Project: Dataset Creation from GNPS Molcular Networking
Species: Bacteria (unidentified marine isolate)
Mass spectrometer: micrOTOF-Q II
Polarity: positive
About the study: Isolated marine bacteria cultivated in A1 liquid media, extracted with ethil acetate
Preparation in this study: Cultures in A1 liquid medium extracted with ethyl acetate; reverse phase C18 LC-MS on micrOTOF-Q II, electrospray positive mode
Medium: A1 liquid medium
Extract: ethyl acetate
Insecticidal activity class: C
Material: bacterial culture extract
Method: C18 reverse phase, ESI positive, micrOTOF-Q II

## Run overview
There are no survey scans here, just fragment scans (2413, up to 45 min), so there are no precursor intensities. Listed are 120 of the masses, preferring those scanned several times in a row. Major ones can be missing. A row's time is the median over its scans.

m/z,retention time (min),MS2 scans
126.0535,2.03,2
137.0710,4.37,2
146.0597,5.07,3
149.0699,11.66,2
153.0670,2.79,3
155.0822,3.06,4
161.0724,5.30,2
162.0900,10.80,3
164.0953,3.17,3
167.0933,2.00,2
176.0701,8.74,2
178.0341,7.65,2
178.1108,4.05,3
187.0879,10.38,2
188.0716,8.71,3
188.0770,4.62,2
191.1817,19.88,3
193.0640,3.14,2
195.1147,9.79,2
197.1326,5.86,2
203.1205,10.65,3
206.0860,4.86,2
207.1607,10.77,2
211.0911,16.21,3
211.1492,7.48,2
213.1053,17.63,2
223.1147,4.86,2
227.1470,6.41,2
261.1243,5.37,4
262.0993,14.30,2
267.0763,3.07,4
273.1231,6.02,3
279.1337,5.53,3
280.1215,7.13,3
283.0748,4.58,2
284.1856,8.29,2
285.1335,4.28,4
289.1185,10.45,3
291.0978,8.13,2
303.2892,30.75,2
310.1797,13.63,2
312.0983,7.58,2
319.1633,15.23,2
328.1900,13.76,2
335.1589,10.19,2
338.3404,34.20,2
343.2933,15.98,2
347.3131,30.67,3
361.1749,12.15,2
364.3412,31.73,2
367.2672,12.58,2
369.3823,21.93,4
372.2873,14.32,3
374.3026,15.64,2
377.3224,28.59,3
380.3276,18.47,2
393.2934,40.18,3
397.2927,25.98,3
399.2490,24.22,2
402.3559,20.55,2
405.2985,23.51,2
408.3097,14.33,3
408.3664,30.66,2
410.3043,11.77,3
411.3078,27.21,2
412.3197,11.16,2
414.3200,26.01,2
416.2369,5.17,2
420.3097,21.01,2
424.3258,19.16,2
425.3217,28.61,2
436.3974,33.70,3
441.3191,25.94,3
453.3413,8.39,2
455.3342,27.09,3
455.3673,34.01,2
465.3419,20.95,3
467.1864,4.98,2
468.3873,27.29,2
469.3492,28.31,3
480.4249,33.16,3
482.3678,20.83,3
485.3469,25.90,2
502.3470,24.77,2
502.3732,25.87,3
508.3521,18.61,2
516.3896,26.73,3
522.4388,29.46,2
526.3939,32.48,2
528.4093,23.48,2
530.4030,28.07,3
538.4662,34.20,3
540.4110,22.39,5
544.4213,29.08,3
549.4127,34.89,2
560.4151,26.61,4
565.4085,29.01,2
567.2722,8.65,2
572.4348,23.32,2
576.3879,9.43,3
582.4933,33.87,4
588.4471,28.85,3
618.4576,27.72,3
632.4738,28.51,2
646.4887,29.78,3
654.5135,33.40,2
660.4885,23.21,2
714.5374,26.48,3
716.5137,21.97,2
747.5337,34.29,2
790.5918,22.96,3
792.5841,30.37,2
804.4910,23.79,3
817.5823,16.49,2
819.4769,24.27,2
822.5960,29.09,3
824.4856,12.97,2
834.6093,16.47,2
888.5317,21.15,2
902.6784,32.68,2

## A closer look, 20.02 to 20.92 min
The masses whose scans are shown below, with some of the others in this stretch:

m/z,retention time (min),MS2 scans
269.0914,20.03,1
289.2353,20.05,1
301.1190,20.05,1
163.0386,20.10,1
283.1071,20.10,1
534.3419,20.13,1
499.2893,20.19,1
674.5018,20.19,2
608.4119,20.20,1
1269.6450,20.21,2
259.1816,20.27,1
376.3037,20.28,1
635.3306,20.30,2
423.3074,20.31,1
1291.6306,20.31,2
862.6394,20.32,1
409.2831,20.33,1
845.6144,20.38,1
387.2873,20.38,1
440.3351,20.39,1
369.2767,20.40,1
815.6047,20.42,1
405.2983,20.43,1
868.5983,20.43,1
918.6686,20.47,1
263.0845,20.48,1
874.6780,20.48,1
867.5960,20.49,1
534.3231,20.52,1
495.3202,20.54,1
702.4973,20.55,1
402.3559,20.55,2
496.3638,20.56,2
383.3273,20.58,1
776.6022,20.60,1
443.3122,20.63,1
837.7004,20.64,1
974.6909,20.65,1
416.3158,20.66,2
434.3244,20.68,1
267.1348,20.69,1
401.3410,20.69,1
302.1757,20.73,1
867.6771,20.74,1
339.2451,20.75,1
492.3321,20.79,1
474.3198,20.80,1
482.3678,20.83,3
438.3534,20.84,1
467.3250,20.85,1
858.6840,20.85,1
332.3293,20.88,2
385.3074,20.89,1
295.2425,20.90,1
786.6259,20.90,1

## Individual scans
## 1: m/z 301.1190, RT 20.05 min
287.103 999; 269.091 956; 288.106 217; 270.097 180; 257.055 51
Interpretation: Ion formula probably C16H17N2O4+. (p = 0.63).
Annotated peaks:
m/z 257.055 C13H9N2O4+ (C3H8 lost)
m/z 269.091 C15H13N2O3+ (CH4O lost)
m/z 287.103 C15H15N2O4+ (CH2 lost)

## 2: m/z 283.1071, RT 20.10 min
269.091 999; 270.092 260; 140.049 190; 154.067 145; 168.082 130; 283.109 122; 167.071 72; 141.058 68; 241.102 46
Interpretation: Ion formula probably C16H15N2O3+. (p = 0.52).
Annotated peaks:
m/z 140.049 C10H6N+
m/z 167.071 C9H11O3+
m/z 168.082 C12H10N+
m/z 269.091 C15H13N2O3+ (CH2 lost)
m/z 283.109 C16H15N2O3+ (precursor)

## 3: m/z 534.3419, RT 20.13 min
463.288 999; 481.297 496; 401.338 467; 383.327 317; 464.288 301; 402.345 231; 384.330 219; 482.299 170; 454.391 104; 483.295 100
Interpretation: Ion formula probably C27H52NO7S+. A better scan would help confirm this. (p = 0.78).
Annotated peaks:
m/z 384.330 C23H46NOS+
m/z 454.391 C27H52NO4+ (SO3 lost)
m/z 463.288 C27H43O4S+
m/z 481.297 C27H45O5S+ (2 H2O + NH3 lost)

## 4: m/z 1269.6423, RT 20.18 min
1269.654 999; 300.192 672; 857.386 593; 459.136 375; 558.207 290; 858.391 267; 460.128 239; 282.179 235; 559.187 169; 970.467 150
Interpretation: Tentatively Cactinomycin, CCC(C)C1NC(=O)C(NC(=O)c2c3nc4c(C(=O)NC5C(=O)NC(C(C)C)C(=O)N6CCCC6C(=O)N(C)CC(=O)N(C)C(C(C)C)C(=O)OC5C)ccc(C)c4oc-3c(C)c(=O)c2N)C(C)OC(=O)C(C(C)C)N(C)C(=O)CN(C)C(=O)C2CCCN2C1=O or a related isomer (C63H88N12O16, [M+H]+). (p = 0.51)

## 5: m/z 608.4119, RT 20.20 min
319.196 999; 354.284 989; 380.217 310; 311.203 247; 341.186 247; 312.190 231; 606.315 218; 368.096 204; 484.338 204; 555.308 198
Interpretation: Unassigned.

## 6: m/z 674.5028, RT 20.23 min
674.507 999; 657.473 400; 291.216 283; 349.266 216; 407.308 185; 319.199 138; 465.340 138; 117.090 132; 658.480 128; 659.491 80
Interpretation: Neutral losses: NH3 to 657.473. Ranked ion formulas (unconfirmed): C39H68N3O6+ 0.14.

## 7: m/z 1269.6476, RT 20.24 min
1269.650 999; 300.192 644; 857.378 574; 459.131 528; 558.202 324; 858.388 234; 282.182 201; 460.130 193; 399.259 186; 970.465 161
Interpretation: Tentatively Cactinomycin, CCC(C)C1NC(=O)C(NC(=O)c2c3nc4c(C(=O)NC5C(=O)NC(C(C)C)C(=O)N6CCCC6C(=O)N(C)CC(=O)N(C)C(C(C)C)C(=O)OC5C)ccc(C)c4oc-3c(C)c(=O)c2N)C(C)OC(=O)C(C(C)C)N(C)C(=O)CN(C)C(=O)C2CCCN2C1=O or a related isomer (C63H88N12O16, [M+H]+). (p = 0.51) Likely class: Peptidomimetics.

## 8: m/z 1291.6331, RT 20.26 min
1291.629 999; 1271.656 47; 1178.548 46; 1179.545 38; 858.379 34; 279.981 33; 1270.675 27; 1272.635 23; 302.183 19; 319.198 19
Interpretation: The ion is C63H88N12NaO16+. (p = 0.98) Likely class: Peptidomimetics. Another ion of the same compound would help confirm this.

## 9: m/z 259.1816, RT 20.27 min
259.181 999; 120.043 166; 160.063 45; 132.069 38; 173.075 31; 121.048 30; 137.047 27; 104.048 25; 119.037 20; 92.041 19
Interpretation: Ranked ion formulas (unconfirmed): C16H23N2O+ 0.73. If right, neutral C16H22N2O, [M+H]+. Assuming C16H23N2O+: fragments: 120.043 C7H6NO+, 104.048 C7H6N+.

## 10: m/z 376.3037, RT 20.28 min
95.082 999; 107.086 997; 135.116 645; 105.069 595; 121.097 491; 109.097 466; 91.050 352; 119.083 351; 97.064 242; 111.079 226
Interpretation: Ion formula probably C20H42NO5+. Much of the strong signal is not assigned to this ion.

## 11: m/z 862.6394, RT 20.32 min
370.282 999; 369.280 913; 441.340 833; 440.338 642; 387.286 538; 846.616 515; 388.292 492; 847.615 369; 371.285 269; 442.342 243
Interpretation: Ion formula probably C50H88NO10+. Another ion of the same compound would help confirm this. (p = 0.74).
Annotated peaks:
m/z 369.280 C25H37O2+
m/z 387.286 C25H39O3+
m/z 440.338 C25H46NO5+

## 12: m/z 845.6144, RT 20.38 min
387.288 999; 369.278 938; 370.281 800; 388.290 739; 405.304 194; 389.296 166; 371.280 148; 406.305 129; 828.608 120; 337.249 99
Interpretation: The ion is C50H85O10+. (p = 0.99).
Annotated peaks:
m/z 337.249 C24H33O+
m/z 369.278 C25H37O2+
m/z 387.288 C25H39O3+

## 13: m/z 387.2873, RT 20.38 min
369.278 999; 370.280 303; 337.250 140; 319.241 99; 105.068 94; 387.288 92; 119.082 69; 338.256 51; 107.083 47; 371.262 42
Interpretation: The ion is C25H39O3+. (p = 0.98). Likely class: Steroids and steroid derivatives.
Annotated peaks:
m/z 105.068 C8H9+
m/z 107.083 C8H11+
m/z 319.241 C24H31+
m/z 337.250 C24H33O+
m/z 369.278 C25H37O2+ (H2O lost)
m/z 387.288 C25H39O3+ (precursor)

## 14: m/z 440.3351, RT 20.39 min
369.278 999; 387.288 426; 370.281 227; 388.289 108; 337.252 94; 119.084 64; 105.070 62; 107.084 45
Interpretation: Level 3: C25H42O5 | [M+NH4]+ | Cholic Acid, Methyl Ester or isomer | COC(=O)CCC(C)C1CCC2C3C(O)CC4CC(O)CCC4(C)C3CC(O)C12C.
Annotated peaks:
m/z 337.252 C24H33O+
m/z 369.278 C25H37O2+
m/z 387.288 C25H39O3+ (2 H2O + NH3 lost)

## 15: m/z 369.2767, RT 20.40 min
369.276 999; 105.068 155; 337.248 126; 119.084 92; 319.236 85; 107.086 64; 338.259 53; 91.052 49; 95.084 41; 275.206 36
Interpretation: Ion formula probably C25H37O2+. Another ion of the same compound would help confirm this. (p = 0.68).
Annotated peaks:
m/z 91.052 C7H7+
m/z 95.084 C7H11+
m/z 105.068 C8H9+
m/z 107.086 C8H11+
m/z 119.084 C9H11+
m/z 337.248 C24H33O+ (CH4O lost)
m/z 369.276 C25H37O2+ (precursor)

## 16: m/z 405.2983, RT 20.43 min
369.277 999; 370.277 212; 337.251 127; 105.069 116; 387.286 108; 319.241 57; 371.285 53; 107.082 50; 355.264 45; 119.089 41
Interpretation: Comes out with scan 14, and together they fit one molecule, C25H42O5, as [M+NH4]+ there and [M+H-H2O]+ here. That would make the ion C25H41O4+.
Annotated peaks:
m/z 105.069 C8H9+
m/z 319.241 C24H31+
m/z 337.251 C24H33O+
m/z 355.264 C24H35O2+
m/z 369.277 C25H37O2+ (2 H2O lost)
m/z 387.286 C25H39O3+ (H2O lost)

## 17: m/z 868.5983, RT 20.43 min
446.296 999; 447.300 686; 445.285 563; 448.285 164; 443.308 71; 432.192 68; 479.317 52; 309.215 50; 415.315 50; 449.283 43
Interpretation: Ion formula probably C50H84NaO10+. What was isolated is the M+1 isotope of that ion. (p = 0.74)

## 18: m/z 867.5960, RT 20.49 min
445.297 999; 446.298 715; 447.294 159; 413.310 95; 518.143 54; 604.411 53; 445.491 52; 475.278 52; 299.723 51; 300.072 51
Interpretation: Ion formula probably C50H84NaO10+. (p = 0.87).
Annotated peaks:
m/z 445.297 C27H41O5+

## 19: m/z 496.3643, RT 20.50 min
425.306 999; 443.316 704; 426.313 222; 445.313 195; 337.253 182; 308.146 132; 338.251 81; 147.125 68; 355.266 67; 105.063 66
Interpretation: Ion formula probably C28H50NO6+. (p = 0.88).
Annotated peaks:
m/z 337.253 C17H37O6+
m/z 338.251 C16H36NO6+
m/z 425.306 C28H41O3+
m/z 443.316 C28H43O4+ (2 H2O + NH3 lost)

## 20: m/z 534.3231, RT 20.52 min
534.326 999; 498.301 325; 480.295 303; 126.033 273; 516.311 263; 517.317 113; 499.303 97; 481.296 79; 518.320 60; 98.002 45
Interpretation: Ion formula probably C30H48NO5S+. (p = 0.58).
Annotated peaks:
m/z 480.295 C30H42NO2S+ (3 H2O lost)
m/z 498.301 C30H44NO3S+ (2 H2O lost)
m/z 516.311 C30H46NO4S+ (H2O lost)
m/z 534.326 C30H48NO5S+ (precursor)
Ranked candidates for C30H47NO5S [M+H]+:
Cc1ncsc1CCOC(=O)CCC(C)C1CCC2C3C(O)CC4CC(O)CCC4(C)C3CC(O)C12C (in silico), p=0.15
none of these, p=0.85

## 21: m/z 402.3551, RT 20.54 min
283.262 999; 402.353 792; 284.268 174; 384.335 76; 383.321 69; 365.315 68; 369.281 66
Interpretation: Tentatively 2-hexadecanoyloxyethyl-bis(2-hydroxyethyl)-methylazanium, CCCCCCCCCCCCCCCC(=O)OCC[N+](C)(CCO)CCO or a related isomer (C23H48NO4, [M]+). A better scan would help confirm this. (p = 0.63).
Annotated peaks:
m/z 283.262 C18H35O2+

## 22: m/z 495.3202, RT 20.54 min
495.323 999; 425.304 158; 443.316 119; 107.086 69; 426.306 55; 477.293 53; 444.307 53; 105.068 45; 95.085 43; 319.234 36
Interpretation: Fragments with one fitting formula: 107.086 C8H11+.

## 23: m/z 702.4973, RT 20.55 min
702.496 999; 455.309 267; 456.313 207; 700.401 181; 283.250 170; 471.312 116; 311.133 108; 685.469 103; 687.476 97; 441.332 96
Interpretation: Neutral losses: NH3 to 685.469.

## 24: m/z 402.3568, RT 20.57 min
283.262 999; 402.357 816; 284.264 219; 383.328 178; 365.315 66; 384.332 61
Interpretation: Tentatively 2-hexadecanoyloxyethyl-bis(2-hydroxyethyl)-methylazanium, CCCCCCCCCCCCCCCC(=O)OCC[N+](C)(CCO)CCO or a related isomer (C23H48NO4, [M]+). A better scan would help confirm this. (p = 0.64).
Annotated peaks:
m/z 283.262 C18H35O2+
m/z 402.357 C23H48NO4+ (precursor)

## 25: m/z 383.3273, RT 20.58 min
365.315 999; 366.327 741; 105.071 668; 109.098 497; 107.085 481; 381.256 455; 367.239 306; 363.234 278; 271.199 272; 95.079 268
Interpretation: Neutral losses: H2O to 365.315. Ranked ion formulas (unconfirmed): C27H43O+ 0.39.

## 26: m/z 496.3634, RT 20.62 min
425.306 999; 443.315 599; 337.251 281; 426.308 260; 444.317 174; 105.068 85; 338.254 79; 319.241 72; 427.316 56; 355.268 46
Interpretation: Ion formula probably C28H50NO6+. (p = 0.51).
Annotated peaks:
m/z 105.068 C8H9+
m/z 425.306 C28H41O3+
m/z 443.315 C28H43O4+ (2 H2O + NH3 lost)

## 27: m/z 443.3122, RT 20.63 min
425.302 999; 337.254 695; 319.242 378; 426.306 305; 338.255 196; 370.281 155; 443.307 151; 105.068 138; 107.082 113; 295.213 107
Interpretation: Neutral losses: H2O to 425.302.

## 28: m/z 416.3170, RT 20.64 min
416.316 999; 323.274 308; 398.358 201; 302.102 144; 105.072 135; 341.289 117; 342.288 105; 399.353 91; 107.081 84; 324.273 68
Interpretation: [M+H-H2O]+ of C26H43NO4; probably Glycolithocholic acid, CC(CCC(=O)NCC(=O)O)C1CCC2C3CCC4CC(O)CCC4(C)C3CCC12C or a near isomer.

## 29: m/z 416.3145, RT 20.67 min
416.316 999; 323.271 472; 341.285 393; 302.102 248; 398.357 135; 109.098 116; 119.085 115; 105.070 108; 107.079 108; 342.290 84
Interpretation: [M+H-H2O]+ of C26H43NO4; probably Glycolithocholic acid, CC(CCC(=O)NCC(=O)O)C1CCC2C3CCC4CC(O)CCC4(C)C3CCC12C or a near isomer. (p = 0.79).
Annotated peaks:
m/z 105.070 C8H9+
m/z 119.085 C9H11+
m/z 323.271 C24H35+ (C2H7NO3 lost)
m/z 341.285 C24H37O+ (C2H5NO2 lost)
m/z 416.316 C26H42NO3+ (precursor)
Ranked candidates for C26H43NO4 [M+H-H2O]+:
Glycolithocholic acid, CC(CCC(=O)NCC(=O)O)C1CCC2C3CCC4CC(O)CCC4(C)C3CCC12C, p=0.25
none of these, p=0.75

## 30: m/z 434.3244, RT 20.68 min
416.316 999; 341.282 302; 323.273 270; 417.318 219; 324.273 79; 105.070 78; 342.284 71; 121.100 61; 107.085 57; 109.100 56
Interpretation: Comes out with scan 28, and the two masses fit one molecule, C26H43NO4, as [M+H-H2O]+ there and [M+H]+ here. Tentative: Glycolithocholic acid (C26H43NO4, [M+H]+), CC(CCC(=O)NCC(=O)O)C1CCC2C3CCC4CC(O)CCC4(C)C3CCC12C, or a close isomer.
Annotated peaks:
m/z 323.273 C24H35+
m/z 341.282 C24H37O+ (C2H7NO3 lost)
m/z 416.316 C26H42NO3+ (H2O lost)

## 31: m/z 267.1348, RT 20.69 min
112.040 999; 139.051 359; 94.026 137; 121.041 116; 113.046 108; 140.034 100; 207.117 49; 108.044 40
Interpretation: C13H19N2O4+; most likely C13H18N2O4 as [M+H]+. No structure assigned. (p = 0.84).
Annotated peaks:
m/z 108.044 C6H6NO+
m/z 112.040 C5H6NO2+
m/z 121.041 C6H5N2O+
m/z 139.051 C6H7N2O2+
m/z 140.034 C6H6NO3+

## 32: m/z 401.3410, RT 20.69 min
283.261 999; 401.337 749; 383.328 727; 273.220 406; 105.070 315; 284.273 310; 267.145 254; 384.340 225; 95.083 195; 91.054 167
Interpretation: The ion is C27H45O2+. (p = 0.99).
Annotated peaks:
m/z 91.054 C7H7+
m/z 95.083 C7H11+
m/z 105.070 C8H9+
m/z 273.220 C19H29O+
m/z 283.261 C18H35O2+
m/z 383.328 C27H43O+ (H2O lost)
m/z 401.337 C27H45O2+ (precursor)
Ranked candidates for C27H44O2 [M+H]+:
alfacalcidol, C=C1C(=CC=C2CCCC3(C)C2CCC3C(C)CCCC(C)C)CC(O)CC1O, p=0.32
Cholesta-5,7-diene-1,3-diol, CC(C)CCCC(C)C1CCC2C3=CC=C4CC(O)CC(O)C4(C)C3CCC21C, p=0.07
cholesta-5,7-dien-3beta,25-diol, CC(CCCC(C)(C)O)C1CCC2C3=CC=C4CC(O)CCC4(C)C3CCC21C, p=0.06
cholesta-5,7-dien-3beta,4beta-diol, CC(C)CCCC(C)C1CCC2C3=CC=C4C(O)C(O)CCC4(C)C3CCC21C, p=0.05
CC(C)CCCC(C)C1CCC2C3=C(C(=O)CC21C)C1(C)CCC(O)CC1CC3, p=0.04
none of these, p=0.46

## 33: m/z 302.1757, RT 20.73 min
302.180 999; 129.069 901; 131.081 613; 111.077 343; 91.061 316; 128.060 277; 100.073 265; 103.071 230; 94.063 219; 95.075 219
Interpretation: Unknown.

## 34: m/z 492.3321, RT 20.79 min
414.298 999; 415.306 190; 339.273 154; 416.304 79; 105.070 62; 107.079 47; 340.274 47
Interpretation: C28H46NO6+; most likely C28H45NO6 as [M+H]+. No structure assigned. (p = 0.95).
Annotated peaks:
m/z 105.070 C8H9+
m/z 414.298 C26H40NO3+ (C2H6O3 lost)
Ranked candidates for C28H45NO6 [M+H]+:
CC(=O)OC1CCC2(C)C(CCC3C2CC(O)C2(C)C(C(C)CCC(=O)NCC(=O)O)CCC32)C1 (in silico), p=0.09
CC(=O)OC1CCC2(C)C(C1)CC(O)C1C2CCC2(C)C(C(C)CCC(=O)NCC(=O)O)CCC12 (in silico), p=0.03
none of these, p=0.88

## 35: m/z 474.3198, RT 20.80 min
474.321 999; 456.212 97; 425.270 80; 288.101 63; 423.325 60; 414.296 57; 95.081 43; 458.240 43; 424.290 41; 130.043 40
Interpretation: Ion formula probably C28H44NO5+. Another ion of the same compound would help confirm this.

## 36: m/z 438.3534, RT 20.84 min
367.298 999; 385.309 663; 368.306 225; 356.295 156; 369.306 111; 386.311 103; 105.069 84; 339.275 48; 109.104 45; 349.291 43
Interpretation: C26H48NO4+; most likely C26H44O4 as [M+NH4]+. No structure assigned. (p = 0.88).
Annotated peaks:
m/z 105.069 C8H9+
m/z 349.291 C26H37+
m/z 356.295 C24H38NO+
m/z 367.298 C26H39O+
m/z 385.309 C26H41O2+ (2 H2O + NH3 lost)
Ranked candidates for C26H44O4 [M+NH4]+:
CCC(=O)CCC(C)C1CCC2C3C(O)CC4CC(O)CCC4(C)C3CC(O)C12C, p=0.18
CC(CCCC(C)(C)O)C1CCC2C(=CC=C3CC(O)C(O)C(O)C3)CCCC21C, p=0.03
none of these, p=0.79

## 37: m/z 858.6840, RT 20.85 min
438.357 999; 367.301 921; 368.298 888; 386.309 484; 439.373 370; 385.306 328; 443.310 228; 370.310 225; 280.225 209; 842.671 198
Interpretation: C52H92NO8+; most likely C26H44O4 as [2M+NH4]+. No structure assigned. Another ion of the same compound would help confirm this. (p = 0.83).
Annotated peaks:
m/z 280.225 C17H30NO2+
m/z 367.301 C26H39O+
m/z 370.310 C25H40NO+
m/z 385.306 C26H41O2+
m/z 438.357 C26H48NO4+
m/z 439.373 C27H51O4+
m/z 443.310 C28H43O4+

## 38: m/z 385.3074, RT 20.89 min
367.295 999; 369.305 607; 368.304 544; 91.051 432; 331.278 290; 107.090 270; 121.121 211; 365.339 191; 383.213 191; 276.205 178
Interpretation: Neutral losses: H2O to 367.295.

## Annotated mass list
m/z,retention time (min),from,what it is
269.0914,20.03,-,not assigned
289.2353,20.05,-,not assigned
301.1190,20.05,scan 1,tentatively C16H17N2O4+
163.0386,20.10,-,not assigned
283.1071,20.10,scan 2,tentatively C16H15N2O3+
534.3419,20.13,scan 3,tentatively C27H52NO7S+
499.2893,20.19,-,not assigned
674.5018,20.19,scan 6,not assigned
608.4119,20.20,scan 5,not assigned
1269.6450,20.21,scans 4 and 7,"tentatively Cactinomycin or an isomer, C63H88N12O16 [M+H]+"
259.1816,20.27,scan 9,not assigned
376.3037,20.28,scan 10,tentatively C20H42NO5+ (the spectrum may be mixed)
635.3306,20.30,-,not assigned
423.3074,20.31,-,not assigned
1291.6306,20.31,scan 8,probably C63H88N12NaO16+
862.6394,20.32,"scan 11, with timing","probably [2M+NH4]+ of the molecule that gives 440.3351 (tentatively Cholic Acid, Methyl Ester or an isomer)"
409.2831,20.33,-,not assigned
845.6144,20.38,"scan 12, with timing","probably [2M+H]+ of the molecule that gives 440.3351 (tentatively Cholic Acid, Methyl Ester or an isomer)"
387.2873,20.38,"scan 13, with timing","probably [M+H-2H2O]+ of the molecule that gives 440.3351 (tentatively Cholic Acid, Methyl Ester or an isomer)"
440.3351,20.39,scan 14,"tentatively Cholic Acid, Methyl Ester or an isomer, C25H42O5 [M+NH4]+"
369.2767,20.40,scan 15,tentatively C25H37O2+
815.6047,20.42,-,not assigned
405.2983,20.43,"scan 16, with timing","probably [M+H-H2O]+ of the molecule that gives 440.3351 (tentatively Cholic Acid, Methyl Ester or an isomer)"
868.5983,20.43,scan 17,perhaps an isotope peak of C50H84NaO10+
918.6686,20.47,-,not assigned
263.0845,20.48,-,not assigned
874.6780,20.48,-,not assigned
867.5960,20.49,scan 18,tentatively C50H84NaO10+
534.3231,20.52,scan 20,tentatively C30H48NO5S+
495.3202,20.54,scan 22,not assigned
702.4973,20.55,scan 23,not assigned
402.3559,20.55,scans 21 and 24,"tentatively 2-hexadecanoyloxyethyl-bis(2-hydroxyethyl)-methylazanium or an isomer, C23H48NO4 [M]+, usually a lab contaminant"
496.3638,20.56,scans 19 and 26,tentatively C28H50NO6+
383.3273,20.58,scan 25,not assigned
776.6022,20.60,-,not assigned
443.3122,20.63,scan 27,not assigned
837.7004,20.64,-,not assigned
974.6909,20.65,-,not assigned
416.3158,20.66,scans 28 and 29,"likely Glycolithocholic acid or an isomer, C26H43NO4 [M+H-H2O]+"
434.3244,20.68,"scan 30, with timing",probably [M+H]+ of the molecule that gives 416.3158 (likely Glycolithocholic acid or an isomer)
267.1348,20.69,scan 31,probably C13H18N2O4 [M+H]+
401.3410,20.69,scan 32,C27H45O2+
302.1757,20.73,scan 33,not assigned
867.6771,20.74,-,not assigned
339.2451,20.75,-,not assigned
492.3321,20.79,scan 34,probably C28H45NO6 [M+H]+
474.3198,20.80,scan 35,tentatively C28H44NO5+
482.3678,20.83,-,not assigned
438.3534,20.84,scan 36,probably C26H44O4 [M+NH4]+
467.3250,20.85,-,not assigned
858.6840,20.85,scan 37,probably C26H44O4 [2M+NH4]+
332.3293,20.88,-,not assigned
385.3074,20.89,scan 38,not assigned
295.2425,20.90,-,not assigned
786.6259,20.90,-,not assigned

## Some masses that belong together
- At 20.39 min, 5 masses probably come from one molecule, tentatively Cholic Acid, Methyl Ester or an isomer (C25H42O5): 440.3351 [M+NH4]+, 405.2983 [M+H-H2O]+, 387.2873 [M+H-2H2O]+, 845.6144 [2M+H]+ and 862.6394 [2M+NH4]+.
- At 20.66 min, 2 masses probably come from one molecule, likely Glycolithocholic acid or an isomer (C26H43NO4): 416.3158 [M+H-H2O]+ and 434.3244 [M+H]+.